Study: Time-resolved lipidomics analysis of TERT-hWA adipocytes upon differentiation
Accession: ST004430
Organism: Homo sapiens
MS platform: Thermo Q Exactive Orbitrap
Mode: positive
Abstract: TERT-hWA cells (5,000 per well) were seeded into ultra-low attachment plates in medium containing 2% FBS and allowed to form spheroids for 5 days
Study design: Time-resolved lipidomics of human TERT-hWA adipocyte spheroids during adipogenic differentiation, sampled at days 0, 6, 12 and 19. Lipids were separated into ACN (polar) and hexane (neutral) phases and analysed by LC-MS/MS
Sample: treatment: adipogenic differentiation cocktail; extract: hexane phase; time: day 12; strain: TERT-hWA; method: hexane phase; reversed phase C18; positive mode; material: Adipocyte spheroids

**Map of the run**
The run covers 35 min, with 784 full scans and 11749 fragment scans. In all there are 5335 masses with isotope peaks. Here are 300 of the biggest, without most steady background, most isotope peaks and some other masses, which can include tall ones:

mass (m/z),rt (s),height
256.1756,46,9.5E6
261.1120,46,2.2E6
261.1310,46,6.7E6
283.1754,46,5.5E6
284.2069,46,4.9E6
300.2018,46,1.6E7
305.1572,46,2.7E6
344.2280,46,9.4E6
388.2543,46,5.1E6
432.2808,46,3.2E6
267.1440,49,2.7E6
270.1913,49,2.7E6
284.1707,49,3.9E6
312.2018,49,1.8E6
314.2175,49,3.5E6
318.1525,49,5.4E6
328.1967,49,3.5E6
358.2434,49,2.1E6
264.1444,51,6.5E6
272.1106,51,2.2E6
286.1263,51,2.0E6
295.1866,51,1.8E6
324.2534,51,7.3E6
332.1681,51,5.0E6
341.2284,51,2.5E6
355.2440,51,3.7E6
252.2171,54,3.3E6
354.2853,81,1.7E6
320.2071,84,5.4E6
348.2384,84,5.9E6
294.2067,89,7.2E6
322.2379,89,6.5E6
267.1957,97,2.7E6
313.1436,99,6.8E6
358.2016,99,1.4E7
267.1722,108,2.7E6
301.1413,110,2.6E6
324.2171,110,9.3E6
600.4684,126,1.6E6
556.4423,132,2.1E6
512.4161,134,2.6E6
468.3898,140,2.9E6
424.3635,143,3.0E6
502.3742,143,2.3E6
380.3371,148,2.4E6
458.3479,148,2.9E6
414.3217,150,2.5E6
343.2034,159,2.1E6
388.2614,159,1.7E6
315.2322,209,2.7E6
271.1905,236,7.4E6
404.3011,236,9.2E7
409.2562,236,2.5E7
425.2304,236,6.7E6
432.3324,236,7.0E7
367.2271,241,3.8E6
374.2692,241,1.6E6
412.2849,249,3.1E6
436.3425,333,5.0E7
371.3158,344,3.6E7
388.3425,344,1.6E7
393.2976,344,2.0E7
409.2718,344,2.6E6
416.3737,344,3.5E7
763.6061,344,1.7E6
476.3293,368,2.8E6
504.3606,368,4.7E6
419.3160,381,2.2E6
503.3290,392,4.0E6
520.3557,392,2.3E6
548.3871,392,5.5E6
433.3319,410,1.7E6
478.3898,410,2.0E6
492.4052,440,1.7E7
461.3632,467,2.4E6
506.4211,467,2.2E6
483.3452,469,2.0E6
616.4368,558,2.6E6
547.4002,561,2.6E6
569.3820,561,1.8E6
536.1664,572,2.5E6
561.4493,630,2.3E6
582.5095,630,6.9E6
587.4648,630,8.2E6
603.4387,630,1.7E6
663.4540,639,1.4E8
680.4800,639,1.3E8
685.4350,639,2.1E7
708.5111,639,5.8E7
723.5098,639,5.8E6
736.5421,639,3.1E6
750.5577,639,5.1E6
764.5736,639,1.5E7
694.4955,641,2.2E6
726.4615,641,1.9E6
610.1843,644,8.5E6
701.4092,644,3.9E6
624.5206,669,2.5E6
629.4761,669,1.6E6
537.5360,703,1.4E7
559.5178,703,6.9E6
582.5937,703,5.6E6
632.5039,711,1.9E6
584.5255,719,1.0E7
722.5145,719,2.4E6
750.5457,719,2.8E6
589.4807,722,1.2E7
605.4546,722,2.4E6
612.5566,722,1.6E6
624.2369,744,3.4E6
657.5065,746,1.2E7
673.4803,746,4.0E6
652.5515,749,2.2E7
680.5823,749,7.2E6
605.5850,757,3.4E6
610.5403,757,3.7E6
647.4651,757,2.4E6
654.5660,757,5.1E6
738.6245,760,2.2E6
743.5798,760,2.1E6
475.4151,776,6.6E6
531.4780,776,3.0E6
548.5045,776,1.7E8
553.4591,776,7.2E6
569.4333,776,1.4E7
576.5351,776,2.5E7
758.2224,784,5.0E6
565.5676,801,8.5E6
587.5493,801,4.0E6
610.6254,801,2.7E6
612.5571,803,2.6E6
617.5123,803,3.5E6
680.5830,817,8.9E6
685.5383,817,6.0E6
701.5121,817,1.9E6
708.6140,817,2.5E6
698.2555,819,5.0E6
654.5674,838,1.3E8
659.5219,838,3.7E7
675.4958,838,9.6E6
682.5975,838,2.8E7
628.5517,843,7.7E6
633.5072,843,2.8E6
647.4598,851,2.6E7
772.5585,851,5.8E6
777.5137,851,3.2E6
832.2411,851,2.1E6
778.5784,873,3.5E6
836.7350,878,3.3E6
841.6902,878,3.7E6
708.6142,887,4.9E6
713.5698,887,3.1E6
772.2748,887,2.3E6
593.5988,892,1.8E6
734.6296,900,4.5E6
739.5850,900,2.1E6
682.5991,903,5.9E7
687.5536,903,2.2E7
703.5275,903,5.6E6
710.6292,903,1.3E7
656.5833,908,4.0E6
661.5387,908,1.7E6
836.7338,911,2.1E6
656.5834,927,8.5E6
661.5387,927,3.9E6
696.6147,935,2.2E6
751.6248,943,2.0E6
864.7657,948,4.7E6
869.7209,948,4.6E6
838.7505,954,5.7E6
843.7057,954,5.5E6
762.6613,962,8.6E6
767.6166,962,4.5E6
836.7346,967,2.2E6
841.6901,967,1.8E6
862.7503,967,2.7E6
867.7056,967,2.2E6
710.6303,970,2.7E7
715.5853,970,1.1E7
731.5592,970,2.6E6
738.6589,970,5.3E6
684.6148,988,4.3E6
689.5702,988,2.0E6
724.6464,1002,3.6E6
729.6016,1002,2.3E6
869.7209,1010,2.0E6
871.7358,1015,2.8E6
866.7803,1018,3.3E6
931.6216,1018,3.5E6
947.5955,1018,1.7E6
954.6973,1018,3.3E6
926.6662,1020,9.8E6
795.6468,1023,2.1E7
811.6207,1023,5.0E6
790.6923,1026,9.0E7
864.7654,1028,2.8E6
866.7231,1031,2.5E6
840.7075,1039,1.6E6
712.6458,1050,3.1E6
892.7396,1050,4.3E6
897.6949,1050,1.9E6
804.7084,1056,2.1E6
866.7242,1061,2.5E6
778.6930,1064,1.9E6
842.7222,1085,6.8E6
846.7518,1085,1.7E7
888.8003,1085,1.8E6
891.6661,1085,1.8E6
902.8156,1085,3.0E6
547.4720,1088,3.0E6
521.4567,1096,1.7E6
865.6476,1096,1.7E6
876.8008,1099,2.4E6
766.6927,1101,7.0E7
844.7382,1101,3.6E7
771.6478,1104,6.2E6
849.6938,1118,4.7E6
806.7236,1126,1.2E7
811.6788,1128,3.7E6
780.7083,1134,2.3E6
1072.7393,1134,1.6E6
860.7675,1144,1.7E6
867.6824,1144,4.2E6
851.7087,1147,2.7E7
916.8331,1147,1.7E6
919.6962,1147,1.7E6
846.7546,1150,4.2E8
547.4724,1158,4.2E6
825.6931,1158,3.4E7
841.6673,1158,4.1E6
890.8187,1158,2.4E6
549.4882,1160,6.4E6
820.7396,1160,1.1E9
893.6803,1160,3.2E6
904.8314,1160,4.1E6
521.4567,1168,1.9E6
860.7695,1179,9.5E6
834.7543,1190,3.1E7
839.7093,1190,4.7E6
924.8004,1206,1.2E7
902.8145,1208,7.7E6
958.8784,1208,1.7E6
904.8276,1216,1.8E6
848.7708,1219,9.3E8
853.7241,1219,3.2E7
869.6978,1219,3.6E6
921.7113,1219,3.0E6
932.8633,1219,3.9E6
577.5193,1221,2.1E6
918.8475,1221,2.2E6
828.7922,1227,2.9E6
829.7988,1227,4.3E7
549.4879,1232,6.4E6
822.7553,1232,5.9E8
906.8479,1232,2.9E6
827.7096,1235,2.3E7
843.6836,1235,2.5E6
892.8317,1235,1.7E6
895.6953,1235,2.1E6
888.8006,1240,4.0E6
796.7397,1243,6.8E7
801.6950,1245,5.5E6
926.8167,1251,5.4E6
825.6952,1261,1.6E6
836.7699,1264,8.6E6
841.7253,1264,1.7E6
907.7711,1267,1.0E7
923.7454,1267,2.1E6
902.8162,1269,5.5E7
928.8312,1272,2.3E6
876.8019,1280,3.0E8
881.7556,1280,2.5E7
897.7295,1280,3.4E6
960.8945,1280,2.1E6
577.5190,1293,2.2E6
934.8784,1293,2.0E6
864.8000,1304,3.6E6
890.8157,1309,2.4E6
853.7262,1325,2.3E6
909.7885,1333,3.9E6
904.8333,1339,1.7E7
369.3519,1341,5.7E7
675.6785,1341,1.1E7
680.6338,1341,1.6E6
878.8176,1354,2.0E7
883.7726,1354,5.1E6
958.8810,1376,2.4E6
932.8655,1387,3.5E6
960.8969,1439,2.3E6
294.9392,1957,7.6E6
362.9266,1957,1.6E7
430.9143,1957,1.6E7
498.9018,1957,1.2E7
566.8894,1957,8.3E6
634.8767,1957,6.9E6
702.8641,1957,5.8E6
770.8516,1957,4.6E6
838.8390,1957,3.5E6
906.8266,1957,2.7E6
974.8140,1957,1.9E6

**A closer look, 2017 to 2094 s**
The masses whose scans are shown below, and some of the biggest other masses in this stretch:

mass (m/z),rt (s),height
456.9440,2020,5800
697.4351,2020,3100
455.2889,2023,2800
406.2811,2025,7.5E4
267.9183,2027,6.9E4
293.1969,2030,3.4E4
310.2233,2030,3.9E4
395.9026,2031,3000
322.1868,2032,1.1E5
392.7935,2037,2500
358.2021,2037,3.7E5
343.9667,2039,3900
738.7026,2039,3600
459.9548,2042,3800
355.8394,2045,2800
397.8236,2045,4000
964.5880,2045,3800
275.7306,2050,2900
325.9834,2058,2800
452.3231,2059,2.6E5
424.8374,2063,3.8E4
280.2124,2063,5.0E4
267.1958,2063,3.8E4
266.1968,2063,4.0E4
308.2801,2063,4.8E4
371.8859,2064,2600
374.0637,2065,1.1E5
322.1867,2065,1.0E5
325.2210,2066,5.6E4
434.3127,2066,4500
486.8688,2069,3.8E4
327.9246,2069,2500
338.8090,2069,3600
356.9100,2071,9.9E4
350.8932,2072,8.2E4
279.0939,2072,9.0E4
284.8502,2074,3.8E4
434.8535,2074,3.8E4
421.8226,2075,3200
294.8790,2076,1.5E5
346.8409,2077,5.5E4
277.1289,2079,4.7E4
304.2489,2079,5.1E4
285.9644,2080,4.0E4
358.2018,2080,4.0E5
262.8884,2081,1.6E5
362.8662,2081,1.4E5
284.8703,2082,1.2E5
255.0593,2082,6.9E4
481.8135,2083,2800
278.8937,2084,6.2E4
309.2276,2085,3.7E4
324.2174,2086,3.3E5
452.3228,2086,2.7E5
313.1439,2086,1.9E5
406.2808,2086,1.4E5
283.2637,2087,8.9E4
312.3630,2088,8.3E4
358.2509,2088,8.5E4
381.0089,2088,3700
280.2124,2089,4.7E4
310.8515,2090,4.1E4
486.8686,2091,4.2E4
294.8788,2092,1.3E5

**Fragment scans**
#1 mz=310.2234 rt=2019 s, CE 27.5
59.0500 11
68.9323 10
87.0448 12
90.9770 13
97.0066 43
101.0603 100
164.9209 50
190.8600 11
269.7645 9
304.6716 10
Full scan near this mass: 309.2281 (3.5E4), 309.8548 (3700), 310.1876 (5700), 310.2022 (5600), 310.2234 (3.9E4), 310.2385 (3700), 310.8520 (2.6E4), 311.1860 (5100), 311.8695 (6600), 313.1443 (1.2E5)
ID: By mass alone: 101.0603 C5H9O2+, 87.0448 C4H7O2+, 59.0500 C3H7O+.

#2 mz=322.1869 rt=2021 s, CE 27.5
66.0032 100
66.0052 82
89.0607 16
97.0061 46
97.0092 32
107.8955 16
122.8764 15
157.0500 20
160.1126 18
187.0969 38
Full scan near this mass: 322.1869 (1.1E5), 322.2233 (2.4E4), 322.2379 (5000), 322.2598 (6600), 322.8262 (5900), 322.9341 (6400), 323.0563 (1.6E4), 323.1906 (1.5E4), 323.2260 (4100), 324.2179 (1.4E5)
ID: By mass alone: 89.0607 C4H9O2+.

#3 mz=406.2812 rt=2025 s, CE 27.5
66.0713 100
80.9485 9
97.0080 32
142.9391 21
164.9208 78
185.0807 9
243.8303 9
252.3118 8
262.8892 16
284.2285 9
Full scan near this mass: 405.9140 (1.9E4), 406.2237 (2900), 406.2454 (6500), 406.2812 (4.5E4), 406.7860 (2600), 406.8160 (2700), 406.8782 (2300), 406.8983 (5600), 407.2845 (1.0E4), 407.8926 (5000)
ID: Tentative composition C20H40NO7+. The call may need more than this one scan. Much of the strong signal is not assigned to this ion.

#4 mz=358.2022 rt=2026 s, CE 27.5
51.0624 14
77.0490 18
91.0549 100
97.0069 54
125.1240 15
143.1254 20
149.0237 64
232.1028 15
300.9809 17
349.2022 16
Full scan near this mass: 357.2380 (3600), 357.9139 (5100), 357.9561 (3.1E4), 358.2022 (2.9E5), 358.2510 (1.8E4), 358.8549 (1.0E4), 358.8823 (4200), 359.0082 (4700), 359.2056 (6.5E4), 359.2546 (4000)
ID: Tentative composition C21H28NO4+. Much of the strong signal is not assigned to this ion.

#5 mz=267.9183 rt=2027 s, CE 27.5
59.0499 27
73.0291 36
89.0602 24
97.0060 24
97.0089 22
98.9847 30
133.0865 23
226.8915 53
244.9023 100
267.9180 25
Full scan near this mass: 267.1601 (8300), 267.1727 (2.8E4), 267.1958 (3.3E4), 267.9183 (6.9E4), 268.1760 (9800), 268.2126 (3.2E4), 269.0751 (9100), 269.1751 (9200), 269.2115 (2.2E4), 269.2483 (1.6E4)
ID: Likely inorganic or metal-containing ion. The spectrum may be mixed.

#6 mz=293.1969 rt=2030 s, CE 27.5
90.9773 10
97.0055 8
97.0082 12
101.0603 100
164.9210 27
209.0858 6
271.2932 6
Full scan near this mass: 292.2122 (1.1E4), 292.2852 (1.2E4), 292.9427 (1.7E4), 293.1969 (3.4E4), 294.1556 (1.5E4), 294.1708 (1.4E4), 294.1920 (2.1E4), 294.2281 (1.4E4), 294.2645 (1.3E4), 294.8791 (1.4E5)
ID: Tentative formulas, best first: C14H29O6+, score 0.09. By mass alone: 101.0603 C5H9O2+. The spectrum may be mixed.

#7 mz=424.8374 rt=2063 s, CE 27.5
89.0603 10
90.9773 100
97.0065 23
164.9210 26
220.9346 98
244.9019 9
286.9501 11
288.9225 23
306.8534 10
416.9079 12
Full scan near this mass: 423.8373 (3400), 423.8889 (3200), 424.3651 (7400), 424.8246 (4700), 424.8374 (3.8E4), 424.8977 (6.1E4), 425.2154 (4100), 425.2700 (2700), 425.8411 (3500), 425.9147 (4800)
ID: Likely inorganic or metal-containing ion. The spectrum may be mixed.

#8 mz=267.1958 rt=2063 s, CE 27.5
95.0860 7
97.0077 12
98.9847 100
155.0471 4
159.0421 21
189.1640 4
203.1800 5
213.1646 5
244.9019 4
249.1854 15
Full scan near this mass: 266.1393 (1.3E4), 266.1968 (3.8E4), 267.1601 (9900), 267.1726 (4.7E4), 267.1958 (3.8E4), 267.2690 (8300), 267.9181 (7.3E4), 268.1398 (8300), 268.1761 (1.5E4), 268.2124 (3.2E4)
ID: Tentative composition C16H27O3+. The call may need more than this one scan. Much of the strong signal is not assigned to this ion. The spectrum may be mixed.

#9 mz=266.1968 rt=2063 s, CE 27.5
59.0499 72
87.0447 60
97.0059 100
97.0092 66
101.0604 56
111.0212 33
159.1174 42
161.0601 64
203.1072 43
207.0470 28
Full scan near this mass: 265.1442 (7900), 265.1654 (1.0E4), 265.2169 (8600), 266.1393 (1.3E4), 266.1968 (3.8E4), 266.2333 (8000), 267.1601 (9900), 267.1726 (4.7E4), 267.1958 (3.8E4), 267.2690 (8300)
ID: By mass alone: 59.0499 C3H7O+. The spectrum may be mixed.

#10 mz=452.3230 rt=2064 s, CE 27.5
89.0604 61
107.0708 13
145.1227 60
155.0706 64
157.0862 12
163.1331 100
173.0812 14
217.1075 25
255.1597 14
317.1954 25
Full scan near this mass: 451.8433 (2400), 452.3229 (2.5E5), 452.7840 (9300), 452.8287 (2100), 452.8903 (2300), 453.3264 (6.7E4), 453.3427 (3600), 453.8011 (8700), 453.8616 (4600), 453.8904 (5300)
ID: Tentatively Bis[2-(2-butoxyethoxy)ethyl] hexandioate, CCCCOCCOCCOC(=O)CCCCC(=O)OCCOCCOCCCC (C22H42O8, [M+NH4]+).
Structure candidates for C22H42O8 [M+NH4]+, most likely first:
  Bis[2-(2-butoxyethoxy)ethyl] hexandioate, CCCCOCCOCCOC(=O)CCCCC(=O)OCCOCCOCCCC 69%
  other 31%
Annotated peaks:
  m/z 89.0604 C4H9O2+
  m/z 107.0708 C4H11O3+
  m/z 145.1227 C8H17O2+
  m/z 155.0706 C8H11O3+
  m/z 157.0862 C8H13O3+
  m/z 163.1331 C8H19O3+
  m/z 173.0812 C8H13O4+
  m/z 217.1075 C10H17O5+

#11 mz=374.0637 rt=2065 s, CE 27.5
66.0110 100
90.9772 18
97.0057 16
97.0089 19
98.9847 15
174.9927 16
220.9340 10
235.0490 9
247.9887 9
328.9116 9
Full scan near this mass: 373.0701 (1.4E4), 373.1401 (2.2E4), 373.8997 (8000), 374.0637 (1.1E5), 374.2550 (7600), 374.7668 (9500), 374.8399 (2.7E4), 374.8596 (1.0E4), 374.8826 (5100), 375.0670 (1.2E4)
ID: Likely inorganic or metal-containing ion. This scan alone may not settle the call.

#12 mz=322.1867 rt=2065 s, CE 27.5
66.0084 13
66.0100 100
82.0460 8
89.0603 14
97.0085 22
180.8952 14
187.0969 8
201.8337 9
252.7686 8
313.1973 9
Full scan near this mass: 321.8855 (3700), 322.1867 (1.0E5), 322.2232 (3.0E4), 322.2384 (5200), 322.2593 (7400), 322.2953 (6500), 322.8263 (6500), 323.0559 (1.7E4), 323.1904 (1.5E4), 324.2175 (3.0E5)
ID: By mass alone: 89.0603 C4H9O2+.

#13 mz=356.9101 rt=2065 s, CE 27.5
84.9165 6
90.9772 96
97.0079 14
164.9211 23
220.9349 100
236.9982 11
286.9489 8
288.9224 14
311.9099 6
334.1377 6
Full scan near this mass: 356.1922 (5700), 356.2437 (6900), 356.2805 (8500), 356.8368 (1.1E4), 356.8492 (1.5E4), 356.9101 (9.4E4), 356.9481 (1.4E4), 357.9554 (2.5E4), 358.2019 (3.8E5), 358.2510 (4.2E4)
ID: Likely inorganic or metal-containing ion. This scan alone may not settle the call.

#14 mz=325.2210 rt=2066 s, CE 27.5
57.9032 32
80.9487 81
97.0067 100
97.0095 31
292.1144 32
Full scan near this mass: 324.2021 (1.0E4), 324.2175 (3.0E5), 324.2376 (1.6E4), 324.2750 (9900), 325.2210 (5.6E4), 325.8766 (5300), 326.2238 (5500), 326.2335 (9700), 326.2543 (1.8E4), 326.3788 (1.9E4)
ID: The ion is C18H30NO4+. What was isolated is the M+1 isotope of that ion.

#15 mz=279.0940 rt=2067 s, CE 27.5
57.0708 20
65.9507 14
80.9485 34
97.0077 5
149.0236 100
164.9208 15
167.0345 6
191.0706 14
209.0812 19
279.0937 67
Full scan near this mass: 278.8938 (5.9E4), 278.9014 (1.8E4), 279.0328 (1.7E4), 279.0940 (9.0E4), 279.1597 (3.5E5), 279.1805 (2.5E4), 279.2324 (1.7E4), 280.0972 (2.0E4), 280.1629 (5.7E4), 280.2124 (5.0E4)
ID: Tentative composition C18H16OP+. Much of the strong signal is not assigned to this ion. The spectrum may be mixed.

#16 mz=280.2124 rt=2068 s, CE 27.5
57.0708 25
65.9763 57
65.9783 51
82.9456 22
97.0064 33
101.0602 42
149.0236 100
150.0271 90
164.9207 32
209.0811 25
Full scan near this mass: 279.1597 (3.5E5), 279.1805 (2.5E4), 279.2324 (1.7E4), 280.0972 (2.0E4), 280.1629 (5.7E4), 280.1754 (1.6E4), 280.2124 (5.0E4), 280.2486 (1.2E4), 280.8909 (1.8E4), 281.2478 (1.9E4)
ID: Tentative composition C13H30NO5+. Much of the strong signal is not assigned to this ion. The spectrum may be mixed.

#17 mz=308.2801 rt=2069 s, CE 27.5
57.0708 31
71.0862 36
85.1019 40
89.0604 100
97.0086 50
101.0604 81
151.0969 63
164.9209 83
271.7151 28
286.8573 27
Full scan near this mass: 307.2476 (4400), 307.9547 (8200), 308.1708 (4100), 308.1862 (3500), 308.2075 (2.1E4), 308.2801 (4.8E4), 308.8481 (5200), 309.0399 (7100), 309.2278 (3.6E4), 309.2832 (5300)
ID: Tentative composition C16H38NO4+. The call may need more than this one scan. The spectrum may be mixed.
Structure candidates for C16H34O4 [M+NH4]+, most likely first:
  2-[2-(2-decoxyethoxy)ethoxy]ethanol, CCCCCCCCCCOCCOCCOCCO 28%
  2-[2-(2-decan-2-yloxyethoxy)ethoxy]ethanol, CCCCCCCCC(C)OCCOCCOCCO 13%
  other 59%
Annotated peaks:
  m/z 57.0708 C4H9+
  m/z 71.0862 C5H11+
  m/z 85.1019 C6H13+
  m/z 101.0604 C5H9O2+
  m/z 151.0969 C6H15O4+

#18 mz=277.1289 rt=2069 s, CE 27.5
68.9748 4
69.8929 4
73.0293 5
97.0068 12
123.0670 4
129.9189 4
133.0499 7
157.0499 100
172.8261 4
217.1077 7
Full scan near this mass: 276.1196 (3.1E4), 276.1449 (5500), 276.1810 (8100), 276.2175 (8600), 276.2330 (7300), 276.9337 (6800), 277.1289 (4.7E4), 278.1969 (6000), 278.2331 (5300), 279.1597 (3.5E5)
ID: Likely Triethyl citrate, CCOC(=O)CC(O)(CC(=O)OCC)C(=O)OCC (C12H20O7, [M+H]+). Class: Carboxylic acids and derivatives.
Structure candidates for C12H20O7 [M+H]+, most likely first:
  Triethyl citrate, CCOC(=O)CC(O)(CC(=O)OCC)C(=O)OCC 83%
  other 17%
Annotated peaks:
  m/z 73.0293 C3H5O2+
  m/z 133.0499 C5H9O4+
  m/z 157.0499 C7H9O4+
  m/z 217.1077 C10H17O5+ (C2H4O2 lost)

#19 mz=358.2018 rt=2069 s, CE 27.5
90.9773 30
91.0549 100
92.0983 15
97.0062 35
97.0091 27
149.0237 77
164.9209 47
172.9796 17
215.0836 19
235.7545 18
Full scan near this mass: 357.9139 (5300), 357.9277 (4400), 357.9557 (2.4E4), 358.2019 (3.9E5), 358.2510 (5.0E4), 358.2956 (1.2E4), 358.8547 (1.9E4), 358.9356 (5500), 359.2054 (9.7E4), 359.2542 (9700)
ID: Tentative composition C21H28NO4+. This scan alone may not settle the call. Much of the strong signal is not assigned to this ion.

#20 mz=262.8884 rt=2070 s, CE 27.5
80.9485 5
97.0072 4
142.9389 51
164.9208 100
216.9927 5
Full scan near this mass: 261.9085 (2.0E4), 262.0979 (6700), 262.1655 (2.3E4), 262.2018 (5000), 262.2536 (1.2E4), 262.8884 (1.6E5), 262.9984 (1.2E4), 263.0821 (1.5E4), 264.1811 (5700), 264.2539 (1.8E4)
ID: Likely inorganic or metal-containing ion.

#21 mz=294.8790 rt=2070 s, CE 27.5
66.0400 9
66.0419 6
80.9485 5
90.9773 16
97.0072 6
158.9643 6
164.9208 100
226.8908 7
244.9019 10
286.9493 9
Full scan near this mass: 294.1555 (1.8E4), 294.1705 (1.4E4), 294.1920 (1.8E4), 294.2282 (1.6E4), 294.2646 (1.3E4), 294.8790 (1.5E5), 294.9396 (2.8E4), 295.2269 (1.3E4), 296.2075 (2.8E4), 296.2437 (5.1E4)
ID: Likely inorganic or metal-containing ion.

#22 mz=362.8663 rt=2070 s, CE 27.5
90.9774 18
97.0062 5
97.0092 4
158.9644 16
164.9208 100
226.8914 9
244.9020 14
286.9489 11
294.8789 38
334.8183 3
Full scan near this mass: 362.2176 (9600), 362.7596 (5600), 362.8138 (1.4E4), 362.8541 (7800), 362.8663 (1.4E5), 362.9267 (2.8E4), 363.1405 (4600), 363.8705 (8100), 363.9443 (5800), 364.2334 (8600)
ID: Likely inorganic or metal-containing ion.

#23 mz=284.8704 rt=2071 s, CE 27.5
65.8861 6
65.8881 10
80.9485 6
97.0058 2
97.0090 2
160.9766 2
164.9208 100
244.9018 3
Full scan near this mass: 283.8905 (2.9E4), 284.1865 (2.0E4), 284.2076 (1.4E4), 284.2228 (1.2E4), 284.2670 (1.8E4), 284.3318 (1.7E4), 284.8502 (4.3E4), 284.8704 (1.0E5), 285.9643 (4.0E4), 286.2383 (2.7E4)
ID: Likely inorganic or metal-containing ion. The spectrum may be mixed.

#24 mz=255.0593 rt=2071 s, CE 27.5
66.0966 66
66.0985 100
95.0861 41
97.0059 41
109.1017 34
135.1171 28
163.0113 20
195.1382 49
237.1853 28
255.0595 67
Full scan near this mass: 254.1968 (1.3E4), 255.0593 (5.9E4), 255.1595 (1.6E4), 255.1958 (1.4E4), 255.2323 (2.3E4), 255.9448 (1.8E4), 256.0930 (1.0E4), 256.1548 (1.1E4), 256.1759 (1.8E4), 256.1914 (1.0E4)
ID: No confident match or formula. The spectrum may be mixed.

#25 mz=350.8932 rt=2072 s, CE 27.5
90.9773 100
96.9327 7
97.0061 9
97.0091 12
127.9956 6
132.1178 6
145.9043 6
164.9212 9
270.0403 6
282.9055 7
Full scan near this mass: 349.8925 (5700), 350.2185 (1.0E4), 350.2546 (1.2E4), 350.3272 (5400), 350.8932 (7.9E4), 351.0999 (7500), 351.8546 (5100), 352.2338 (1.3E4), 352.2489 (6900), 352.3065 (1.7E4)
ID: Likely inorganic or metal-containing ion. This scan alone may not settle the call.

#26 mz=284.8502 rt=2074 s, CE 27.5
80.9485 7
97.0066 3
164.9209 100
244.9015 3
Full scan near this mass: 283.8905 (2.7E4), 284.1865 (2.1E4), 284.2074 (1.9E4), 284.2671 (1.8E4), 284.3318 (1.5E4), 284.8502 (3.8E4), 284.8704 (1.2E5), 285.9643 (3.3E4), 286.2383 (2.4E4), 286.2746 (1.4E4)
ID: Likely inorganic or metal-containing ion. The spectrum may be mixed.

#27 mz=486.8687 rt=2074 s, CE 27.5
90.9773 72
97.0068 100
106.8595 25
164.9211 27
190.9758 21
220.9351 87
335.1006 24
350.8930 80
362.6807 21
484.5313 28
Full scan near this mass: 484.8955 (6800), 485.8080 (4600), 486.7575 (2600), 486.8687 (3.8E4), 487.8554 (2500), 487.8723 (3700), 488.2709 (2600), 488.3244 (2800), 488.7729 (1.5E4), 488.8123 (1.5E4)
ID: Likely inorganic or metal-containing ion.

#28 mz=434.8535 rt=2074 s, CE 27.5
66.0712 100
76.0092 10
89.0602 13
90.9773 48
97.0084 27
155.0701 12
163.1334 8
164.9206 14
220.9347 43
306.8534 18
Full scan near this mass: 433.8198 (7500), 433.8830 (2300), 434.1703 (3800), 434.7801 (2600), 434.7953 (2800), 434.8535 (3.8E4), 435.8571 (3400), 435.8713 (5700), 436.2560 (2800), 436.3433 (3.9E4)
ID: Likely inorganic or metal-containing ion. This scan alone may not settle the call.

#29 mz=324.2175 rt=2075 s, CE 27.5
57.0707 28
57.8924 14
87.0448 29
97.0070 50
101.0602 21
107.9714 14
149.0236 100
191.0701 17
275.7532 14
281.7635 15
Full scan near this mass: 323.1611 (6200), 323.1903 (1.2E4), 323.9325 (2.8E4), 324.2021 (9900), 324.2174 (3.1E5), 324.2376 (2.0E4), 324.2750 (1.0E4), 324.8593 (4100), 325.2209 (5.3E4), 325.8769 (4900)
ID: C18H30NO4+; most likely C18H26O4 as [M+NH4]+. No structure assigned. Class: Benzene and substituted derivatives. This scan alone may not settle the call.
Annotated peaks:
  m/z 57.0707 C4H9+
  m/z 87.0448 C4H7O2+
  m/z 101.0602 C5H9O2+
  m/z 149.0236 C8H5O3+

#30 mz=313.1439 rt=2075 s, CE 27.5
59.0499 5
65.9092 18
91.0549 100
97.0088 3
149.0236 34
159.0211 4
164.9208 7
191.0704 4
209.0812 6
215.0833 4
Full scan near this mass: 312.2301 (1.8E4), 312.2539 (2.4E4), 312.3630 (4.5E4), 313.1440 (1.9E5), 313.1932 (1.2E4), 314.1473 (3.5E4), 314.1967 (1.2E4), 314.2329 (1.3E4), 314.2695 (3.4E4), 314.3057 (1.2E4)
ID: Likely Benzyl butyl phthalate, CCCCOC(=O)c1ccccc1C(=O)OCc1ccccc1 or a close isomer (C19H20O4, [M+H]+). Class: Benzene and substituted derivatives.
Annotated peaks:
  m/z 59.0499 C3H7O+
  m/z 91.0549 C7H7+
  m/z 149.0236 C8H5O3+
  m/z 191.0704 C11H11O3+
  m/z 209.0812 C11H13O4+

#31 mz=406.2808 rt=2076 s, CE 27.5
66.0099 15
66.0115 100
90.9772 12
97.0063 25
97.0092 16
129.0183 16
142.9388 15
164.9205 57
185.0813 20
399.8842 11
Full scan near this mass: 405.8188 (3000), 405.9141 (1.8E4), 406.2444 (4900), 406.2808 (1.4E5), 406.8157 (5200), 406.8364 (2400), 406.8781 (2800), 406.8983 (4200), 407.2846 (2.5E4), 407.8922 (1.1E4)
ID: Tentative composition C20H40NO7+. The call may need more than this one scan.

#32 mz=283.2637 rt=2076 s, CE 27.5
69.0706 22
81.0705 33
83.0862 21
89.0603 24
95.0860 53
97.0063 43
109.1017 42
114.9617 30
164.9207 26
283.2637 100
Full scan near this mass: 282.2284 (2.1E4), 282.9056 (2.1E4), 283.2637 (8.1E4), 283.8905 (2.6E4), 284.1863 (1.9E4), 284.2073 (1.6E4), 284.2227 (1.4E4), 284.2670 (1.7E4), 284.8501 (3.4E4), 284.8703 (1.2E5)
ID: C18H35O2+; most likely C18H34O2 as [M+H]+. No structure assigned. This scan alone may not settle the call.
Annotated peaks:
  m/z 69.0706 C5H9+
  m/z 81.0705 C6H9+
  m/z 83.0862 C6H11+
  m/z 95.0860 C7H11+
  m/z 109.1017 C8H13+
  m/z 283.2637 C18H35O2+ (precursor)

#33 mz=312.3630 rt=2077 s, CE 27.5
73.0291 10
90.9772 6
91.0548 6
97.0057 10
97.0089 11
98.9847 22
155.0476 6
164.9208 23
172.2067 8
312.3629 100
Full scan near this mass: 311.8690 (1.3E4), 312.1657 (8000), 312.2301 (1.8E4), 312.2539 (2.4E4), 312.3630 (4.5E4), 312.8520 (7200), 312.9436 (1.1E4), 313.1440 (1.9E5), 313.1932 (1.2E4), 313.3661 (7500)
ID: By mass alone: 172.2067 C11H26N+, 91.0548 C7H7+, 73.0291 C3H5O2+. The spectrum may be mixed.

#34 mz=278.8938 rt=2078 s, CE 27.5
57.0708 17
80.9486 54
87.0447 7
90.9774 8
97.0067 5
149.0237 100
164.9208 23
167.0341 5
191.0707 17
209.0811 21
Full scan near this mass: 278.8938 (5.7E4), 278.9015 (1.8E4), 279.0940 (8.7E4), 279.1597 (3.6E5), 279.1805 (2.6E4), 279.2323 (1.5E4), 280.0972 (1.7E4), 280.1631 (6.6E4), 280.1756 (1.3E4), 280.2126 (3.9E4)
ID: By mass alone: 57.0708 C4H9+. The spectrum may be mixed.

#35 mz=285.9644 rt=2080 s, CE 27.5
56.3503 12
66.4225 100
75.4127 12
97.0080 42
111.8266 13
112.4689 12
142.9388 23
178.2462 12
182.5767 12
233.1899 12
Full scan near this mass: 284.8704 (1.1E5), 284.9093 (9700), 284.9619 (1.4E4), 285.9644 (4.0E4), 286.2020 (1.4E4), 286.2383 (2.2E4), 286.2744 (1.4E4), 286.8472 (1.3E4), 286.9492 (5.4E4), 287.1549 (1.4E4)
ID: Likely inorganic or metal-containing ion. This scan alone may not settle the call. The spectrum may be mixed.

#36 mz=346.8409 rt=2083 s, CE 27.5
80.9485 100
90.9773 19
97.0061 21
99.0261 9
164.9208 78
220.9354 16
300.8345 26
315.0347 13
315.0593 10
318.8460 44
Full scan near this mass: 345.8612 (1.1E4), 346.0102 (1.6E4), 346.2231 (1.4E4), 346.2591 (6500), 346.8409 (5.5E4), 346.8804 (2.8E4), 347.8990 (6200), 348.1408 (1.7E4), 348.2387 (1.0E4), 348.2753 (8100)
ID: Likely inorganic or metal-containing ion.

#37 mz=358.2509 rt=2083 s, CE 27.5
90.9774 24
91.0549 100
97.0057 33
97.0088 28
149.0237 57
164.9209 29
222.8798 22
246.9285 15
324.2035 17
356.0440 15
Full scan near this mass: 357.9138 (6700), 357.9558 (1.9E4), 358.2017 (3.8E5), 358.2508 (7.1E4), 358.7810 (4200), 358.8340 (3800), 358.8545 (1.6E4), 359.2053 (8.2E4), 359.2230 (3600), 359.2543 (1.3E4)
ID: Tentative formulas, best first: C19H37NO3P+, score 0.36. By mass alone: 91.0549 C7H7+. The spectrum may be mixed.

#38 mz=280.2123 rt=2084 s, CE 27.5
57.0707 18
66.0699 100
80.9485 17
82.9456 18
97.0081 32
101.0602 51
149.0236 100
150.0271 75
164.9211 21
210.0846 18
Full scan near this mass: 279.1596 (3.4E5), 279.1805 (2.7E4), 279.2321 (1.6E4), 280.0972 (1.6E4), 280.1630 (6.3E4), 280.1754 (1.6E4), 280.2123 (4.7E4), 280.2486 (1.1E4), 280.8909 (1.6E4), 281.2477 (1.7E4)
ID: Tentative composition C13H30NO5+. The spectrum may be mixed.

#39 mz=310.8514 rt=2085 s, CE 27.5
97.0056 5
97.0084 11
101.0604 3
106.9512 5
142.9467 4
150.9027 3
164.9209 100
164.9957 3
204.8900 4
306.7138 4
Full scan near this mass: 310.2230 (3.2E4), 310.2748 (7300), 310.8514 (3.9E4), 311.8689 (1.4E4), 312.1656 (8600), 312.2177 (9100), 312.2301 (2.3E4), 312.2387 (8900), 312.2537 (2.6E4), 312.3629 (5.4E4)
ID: Likely inorganic or metal-containing ion. This scan alone may not settle the call.

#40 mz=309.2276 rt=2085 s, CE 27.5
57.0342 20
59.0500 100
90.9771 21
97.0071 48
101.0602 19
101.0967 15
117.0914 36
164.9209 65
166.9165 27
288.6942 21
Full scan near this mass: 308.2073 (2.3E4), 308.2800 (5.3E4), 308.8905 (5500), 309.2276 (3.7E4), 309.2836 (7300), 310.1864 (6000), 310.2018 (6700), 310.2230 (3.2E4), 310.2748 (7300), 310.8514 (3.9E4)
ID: Tentatively PPG (5), CC(O)COC(C)COC(C)COC(C)COC(C)CO (C15H32O6, [M+H]+). The spectrum may be mixed.

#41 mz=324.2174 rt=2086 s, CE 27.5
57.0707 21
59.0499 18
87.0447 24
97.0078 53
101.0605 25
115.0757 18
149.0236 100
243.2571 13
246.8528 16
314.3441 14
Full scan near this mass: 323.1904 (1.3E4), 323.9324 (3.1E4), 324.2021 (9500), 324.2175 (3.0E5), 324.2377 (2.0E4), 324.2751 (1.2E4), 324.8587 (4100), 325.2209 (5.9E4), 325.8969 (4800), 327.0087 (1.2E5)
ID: C18H30NO4+; most likely C18H26O4 as [M+NH4]+. No structure assigned. Class: Benzene and substituted derivatives.
Structure candidates for C18H26O4 [M+NH4]+, most likely first:
  2-O-heptyl 1-O-propyl benzene-1,2-dicarboxylate, CCCCCCCOC(=O)c1ccccc1C(=O)OCCC 16%
  CCCOC(=O)c1ccccc1C(=O)OC(C(C)C)C(C)C 6%
  4-O-heptyl 1-O-propyl benzene-1,4-dicarboxylate, CCCCCCCOC(=O)c1ccc(C(=O)OCCC)cc1 5%
  3-O-heptyl 1-O-propyl benzene-1,3-dicarboxylate, CCCCCCCOC(=O)c1cccc(C(=O)OCCC)c1 3%
  other 70%
Annotated peaks:
  m/z 57.0707 C4H9+
  m/z 59.0499 C3H7O+
  m/z 87.0447 C4H7O2+
  m/z 101.0605 C5H9O2+
  m/z 115.0757 C6H11O2+
  m/z 149.0236 C8H5O3+

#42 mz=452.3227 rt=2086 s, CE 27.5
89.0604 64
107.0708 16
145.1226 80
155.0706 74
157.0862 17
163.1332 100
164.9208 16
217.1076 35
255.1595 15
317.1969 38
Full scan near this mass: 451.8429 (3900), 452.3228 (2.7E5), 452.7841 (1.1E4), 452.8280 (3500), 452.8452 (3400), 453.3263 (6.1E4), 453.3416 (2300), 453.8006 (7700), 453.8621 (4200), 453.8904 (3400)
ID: Tentatively Bis[2-(2-butoxyethoxy)ethyl] hexandioate, CCCCOCCOCCOC(=O)CCCCC(=O)OCCOCCOCCCC (C22H42O8, [M+NH4]+).
Structure candidates for C22H42O8 [M+NH4]+, most likely first:
  Bis[2-(2-butoxyethoxy)ethyl] hexandioate, CCCCOCCOCCOC(=O)CCCCC(=O)OCCOCCOCCCC 69%
  other 31%
Annotated peaks:
  m/z 89.0604 C4H9O2+
  m/z 107.0708 C4H11O3+
  m/z 145.1226 C8H17O2+
  m/z 155.0706 C8H11O3+
  m/z 157.0862 C8H13O3+
  m/z 163.1332 C8H19O3+
  m/z 217.1076 C10H17O5+

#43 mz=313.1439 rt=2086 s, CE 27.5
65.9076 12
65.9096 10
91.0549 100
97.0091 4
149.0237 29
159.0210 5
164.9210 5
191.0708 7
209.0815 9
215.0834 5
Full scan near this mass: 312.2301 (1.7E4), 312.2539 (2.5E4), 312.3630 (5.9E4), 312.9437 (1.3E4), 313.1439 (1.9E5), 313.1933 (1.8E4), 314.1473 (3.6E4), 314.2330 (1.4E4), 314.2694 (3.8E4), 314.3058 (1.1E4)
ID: Likely Benzyl butyl phthalate, CCCCOC(=O)c1ccccc1C(=O)OCc1ccccc1 or a close isomer (C19H20O4, [M+H]+). Class: Benzene and substituted derivatives.
Annotated peaks:
  m/z 91.0549 C7H7+
  m/z 149.0237 C8H5O3+
  m/z 191.0708 C11H11O3+
  m/z 209.0815 C11H13O4+

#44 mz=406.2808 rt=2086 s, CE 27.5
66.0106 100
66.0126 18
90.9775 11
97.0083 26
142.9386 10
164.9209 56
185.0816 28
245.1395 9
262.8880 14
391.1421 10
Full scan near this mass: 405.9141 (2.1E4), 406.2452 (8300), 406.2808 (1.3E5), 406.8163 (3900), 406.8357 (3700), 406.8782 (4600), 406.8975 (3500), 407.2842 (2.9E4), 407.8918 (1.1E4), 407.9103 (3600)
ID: Tentative composition C20H40NO7+. The call may need more than this one scan.
Annotated peaks:
  m/z 66.0106 C4H2O+•
  m/z 185.0816 C9H13O4+
  m/z 245.1395 C12H21O5+

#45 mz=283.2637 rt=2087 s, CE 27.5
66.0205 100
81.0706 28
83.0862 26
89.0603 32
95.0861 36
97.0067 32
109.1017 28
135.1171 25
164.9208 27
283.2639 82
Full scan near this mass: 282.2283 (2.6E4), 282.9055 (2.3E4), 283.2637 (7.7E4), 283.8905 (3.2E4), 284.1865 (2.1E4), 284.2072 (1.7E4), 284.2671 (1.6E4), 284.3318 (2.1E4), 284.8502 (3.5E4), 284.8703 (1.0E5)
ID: C18H35O2+; most likely C18H34O2 as [M+H]+. No structure assigned.
Annotated peaks:
  m/z 81.0706 C6H9+
  m/z 83.0862 C6H11+
  m/z 95.0861 C7H11+
  m/z 109.1017 C8H13+
  m/z 135.1171 C10H15+
  m/z 283.2639 C18H35O2+ (precursor)

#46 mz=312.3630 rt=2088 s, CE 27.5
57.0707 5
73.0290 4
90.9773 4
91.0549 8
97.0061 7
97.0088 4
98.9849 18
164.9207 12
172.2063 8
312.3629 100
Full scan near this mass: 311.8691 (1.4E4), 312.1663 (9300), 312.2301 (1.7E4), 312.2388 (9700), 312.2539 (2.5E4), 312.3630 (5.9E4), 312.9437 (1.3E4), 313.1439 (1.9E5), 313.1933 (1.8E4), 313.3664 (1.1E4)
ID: Tentative composition C21H46N+. The call may need more than this one scan. The spectrum may be mixed.

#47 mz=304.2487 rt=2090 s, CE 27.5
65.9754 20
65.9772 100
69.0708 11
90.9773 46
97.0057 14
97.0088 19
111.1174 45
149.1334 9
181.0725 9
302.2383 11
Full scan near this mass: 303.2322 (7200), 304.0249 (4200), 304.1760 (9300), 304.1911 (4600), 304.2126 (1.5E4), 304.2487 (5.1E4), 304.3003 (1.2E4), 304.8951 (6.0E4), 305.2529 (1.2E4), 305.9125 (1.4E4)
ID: The ion is C16H34NO4+. This scan alone may not settle the call. Much of the strong signal is not assigned to this ion. The spectrum may be mixed.

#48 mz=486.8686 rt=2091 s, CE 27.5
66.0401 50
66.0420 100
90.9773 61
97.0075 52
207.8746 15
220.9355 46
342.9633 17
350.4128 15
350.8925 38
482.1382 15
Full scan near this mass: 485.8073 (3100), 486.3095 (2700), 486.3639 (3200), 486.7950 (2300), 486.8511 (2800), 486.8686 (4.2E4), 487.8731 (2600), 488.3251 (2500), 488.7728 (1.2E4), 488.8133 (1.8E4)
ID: Likely inorganic or metal-containing ion. This scan alone may not settle the call.

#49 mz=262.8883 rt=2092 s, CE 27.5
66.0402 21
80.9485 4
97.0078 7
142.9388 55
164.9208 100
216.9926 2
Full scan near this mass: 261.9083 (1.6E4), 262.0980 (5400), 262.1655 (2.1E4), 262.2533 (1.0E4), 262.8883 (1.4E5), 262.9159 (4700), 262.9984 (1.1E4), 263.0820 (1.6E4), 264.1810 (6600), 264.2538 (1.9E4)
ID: Likely inorganic or metal-containing ion.

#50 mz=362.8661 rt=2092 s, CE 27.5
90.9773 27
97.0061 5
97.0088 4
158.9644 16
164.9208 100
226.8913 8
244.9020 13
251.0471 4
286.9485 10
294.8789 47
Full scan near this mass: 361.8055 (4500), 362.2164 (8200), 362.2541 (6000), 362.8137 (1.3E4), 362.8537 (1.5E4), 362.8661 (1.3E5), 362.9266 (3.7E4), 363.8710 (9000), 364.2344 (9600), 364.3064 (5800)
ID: Likely inorganic or metal-containing ion.

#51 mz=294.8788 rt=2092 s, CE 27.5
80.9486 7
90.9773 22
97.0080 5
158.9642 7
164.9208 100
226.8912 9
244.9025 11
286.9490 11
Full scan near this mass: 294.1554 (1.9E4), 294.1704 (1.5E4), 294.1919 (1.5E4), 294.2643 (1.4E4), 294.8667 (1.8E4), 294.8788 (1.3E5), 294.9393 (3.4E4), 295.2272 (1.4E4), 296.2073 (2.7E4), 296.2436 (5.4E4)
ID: Likely inorganic or metal-containing ion.

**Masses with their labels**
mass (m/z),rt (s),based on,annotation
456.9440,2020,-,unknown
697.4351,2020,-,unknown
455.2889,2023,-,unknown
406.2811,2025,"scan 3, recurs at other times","tentatively C20H40NO7+ (the spectrum may be mixed) (perhaps background, or a peak's tail)"
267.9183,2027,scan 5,probably an inorganic or metal-containing ion
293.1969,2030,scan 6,unknown
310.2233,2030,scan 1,unknown
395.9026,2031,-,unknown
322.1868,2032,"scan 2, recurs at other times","unknown (perhaps background, or a peak's tail)"
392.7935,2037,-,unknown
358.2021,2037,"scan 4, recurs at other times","tentatively C21H28NO4+ (the spectrum may be mixed) (perhaps background, or a peak's tail)"
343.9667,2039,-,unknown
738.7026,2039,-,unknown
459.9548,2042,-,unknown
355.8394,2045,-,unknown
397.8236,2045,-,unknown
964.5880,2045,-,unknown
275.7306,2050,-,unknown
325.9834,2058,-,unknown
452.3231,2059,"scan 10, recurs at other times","tentatively Bis[2-(2-butoxyethoxy)ethyl] hexandioate, C22H42O8 [M+NH4]+, usually a lab contaminant (perhaps background, or a peak's tail)"
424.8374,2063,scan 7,probably an inorganic or metal-containing ion
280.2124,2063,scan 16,tentatively C13H30NO5+ (the spectrum may be mixed)
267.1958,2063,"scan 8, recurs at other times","tentatively C16H27O3+ (the spectrum may be mixed) (perhaps background, or a peak's tail)"
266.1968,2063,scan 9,unknown
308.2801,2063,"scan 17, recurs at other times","tentatively C16H38NO4+ (the spectrum may be mixed) (perhaps background, or a peak's tail)"
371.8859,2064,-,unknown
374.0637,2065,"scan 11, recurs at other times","probably an inorganic or metal-containing ion (perhaps background, or a peak's tail)"
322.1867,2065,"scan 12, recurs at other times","unknown (perhaps background, or a peak's tail)"
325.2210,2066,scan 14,perhaps an isotope peak of C18H30NO4+
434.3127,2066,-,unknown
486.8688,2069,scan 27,probably an inorganic or metal-containing ion
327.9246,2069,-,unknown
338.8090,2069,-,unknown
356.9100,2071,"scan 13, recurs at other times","probably an inorganic or metal-containing ion (perhaps background, or a peak's tail)"
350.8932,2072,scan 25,probably an inorganic or metal-containing ion
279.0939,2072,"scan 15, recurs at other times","tentatively C18H16OP+ (the spectrum may be mixed) (perhaps background, or a peak's tail)"
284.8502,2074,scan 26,probably an inorganic or metal-containing ion
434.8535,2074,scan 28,probably an inorganic or metal-containing ion
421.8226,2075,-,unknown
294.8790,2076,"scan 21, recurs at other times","probably an inorganic or metal-containing ion (perhaps background, or a peak's tail)"
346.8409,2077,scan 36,probably an inorganic or metal-containing ion
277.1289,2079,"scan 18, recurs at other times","likely Triethyl citrate, C12H20O7 [M+H]+, usually a lab contaminant (perhaps background, or a peak's tail)"
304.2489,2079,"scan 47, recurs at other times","probably C16H34NO4+ (the spectrum may be mixed) (perhaps background, or a peak's tail)"
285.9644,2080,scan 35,probably an inorganic or metal-containing ion
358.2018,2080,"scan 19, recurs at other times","tentatively C21H28NO4+ (the spectrum may be mixed) (perhaps background, or a peak's tail)"
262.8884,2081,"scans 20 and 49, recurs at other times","probably an inorganic or metal-containing ion (perhaps background, or a peak's tail)"
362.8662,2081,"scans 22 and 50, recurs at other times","probably an inorganic or metal-containing ion (perhaps background, or a peak's tail)"
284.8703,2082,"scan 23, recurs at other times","probably an inorganic or metal-containing ion (perhaps background, or a peak's tail)"
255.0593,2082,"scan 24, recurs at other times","unknown (perhaps background, or a peak's tail)"
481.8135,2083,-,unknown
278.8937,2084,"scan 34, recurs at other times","unknown (perhaps background, or a peak's tail)"
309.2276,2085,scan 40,"tentatively PPG (5), C15H32O6 [M+H]+ (the spectrum may be mixed), usually a lab contaminant"
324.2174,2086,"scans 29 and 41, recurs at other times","probably C18H26O4 [M+NH4]+ (perhaps background, or a peak's tail)"
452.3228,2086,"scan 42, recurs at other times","tentatively Bis[2-(2-butoxyethoxy)ethyl] hexandioate, C22H42O8 [M+NH4]+, usually a lab contaminant (perhaps background, or a peak's tail)"
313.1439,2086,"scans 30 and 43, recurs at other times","likely Benzyl butyl phthalate or an isomer, C19H20O4 [M+H]+, usually a lab contaminant (perhaps background, or a peak's tail)"
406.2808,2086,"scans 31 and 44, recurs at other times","tentatively C20H40NO7+ (perhaps background, or a peak's tail)"
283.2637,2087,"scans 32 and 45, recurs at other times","probably C18H34O2 [M+H]+ (perhaps background, or a peak's tail)"
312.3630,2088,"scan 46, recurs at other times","tentatively C21H46N+ (the spectrum may be mixed) (perhaps background, or a peak's tail)"
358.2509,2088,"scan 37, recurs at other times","unknown (perhaps background, or a peak's tail)"
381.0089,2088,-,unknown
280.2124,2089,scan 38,tentatively C13H30NO5+ (the spectrum may be mixed)
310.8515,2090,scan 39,probably an inorganic or metal-containing ion
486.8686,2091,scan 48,probably an inorganic or metal-containing ion
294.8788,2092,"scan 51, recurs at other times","probably an inorganic or metal-containing ion (perhaps background, or a peak's tail)"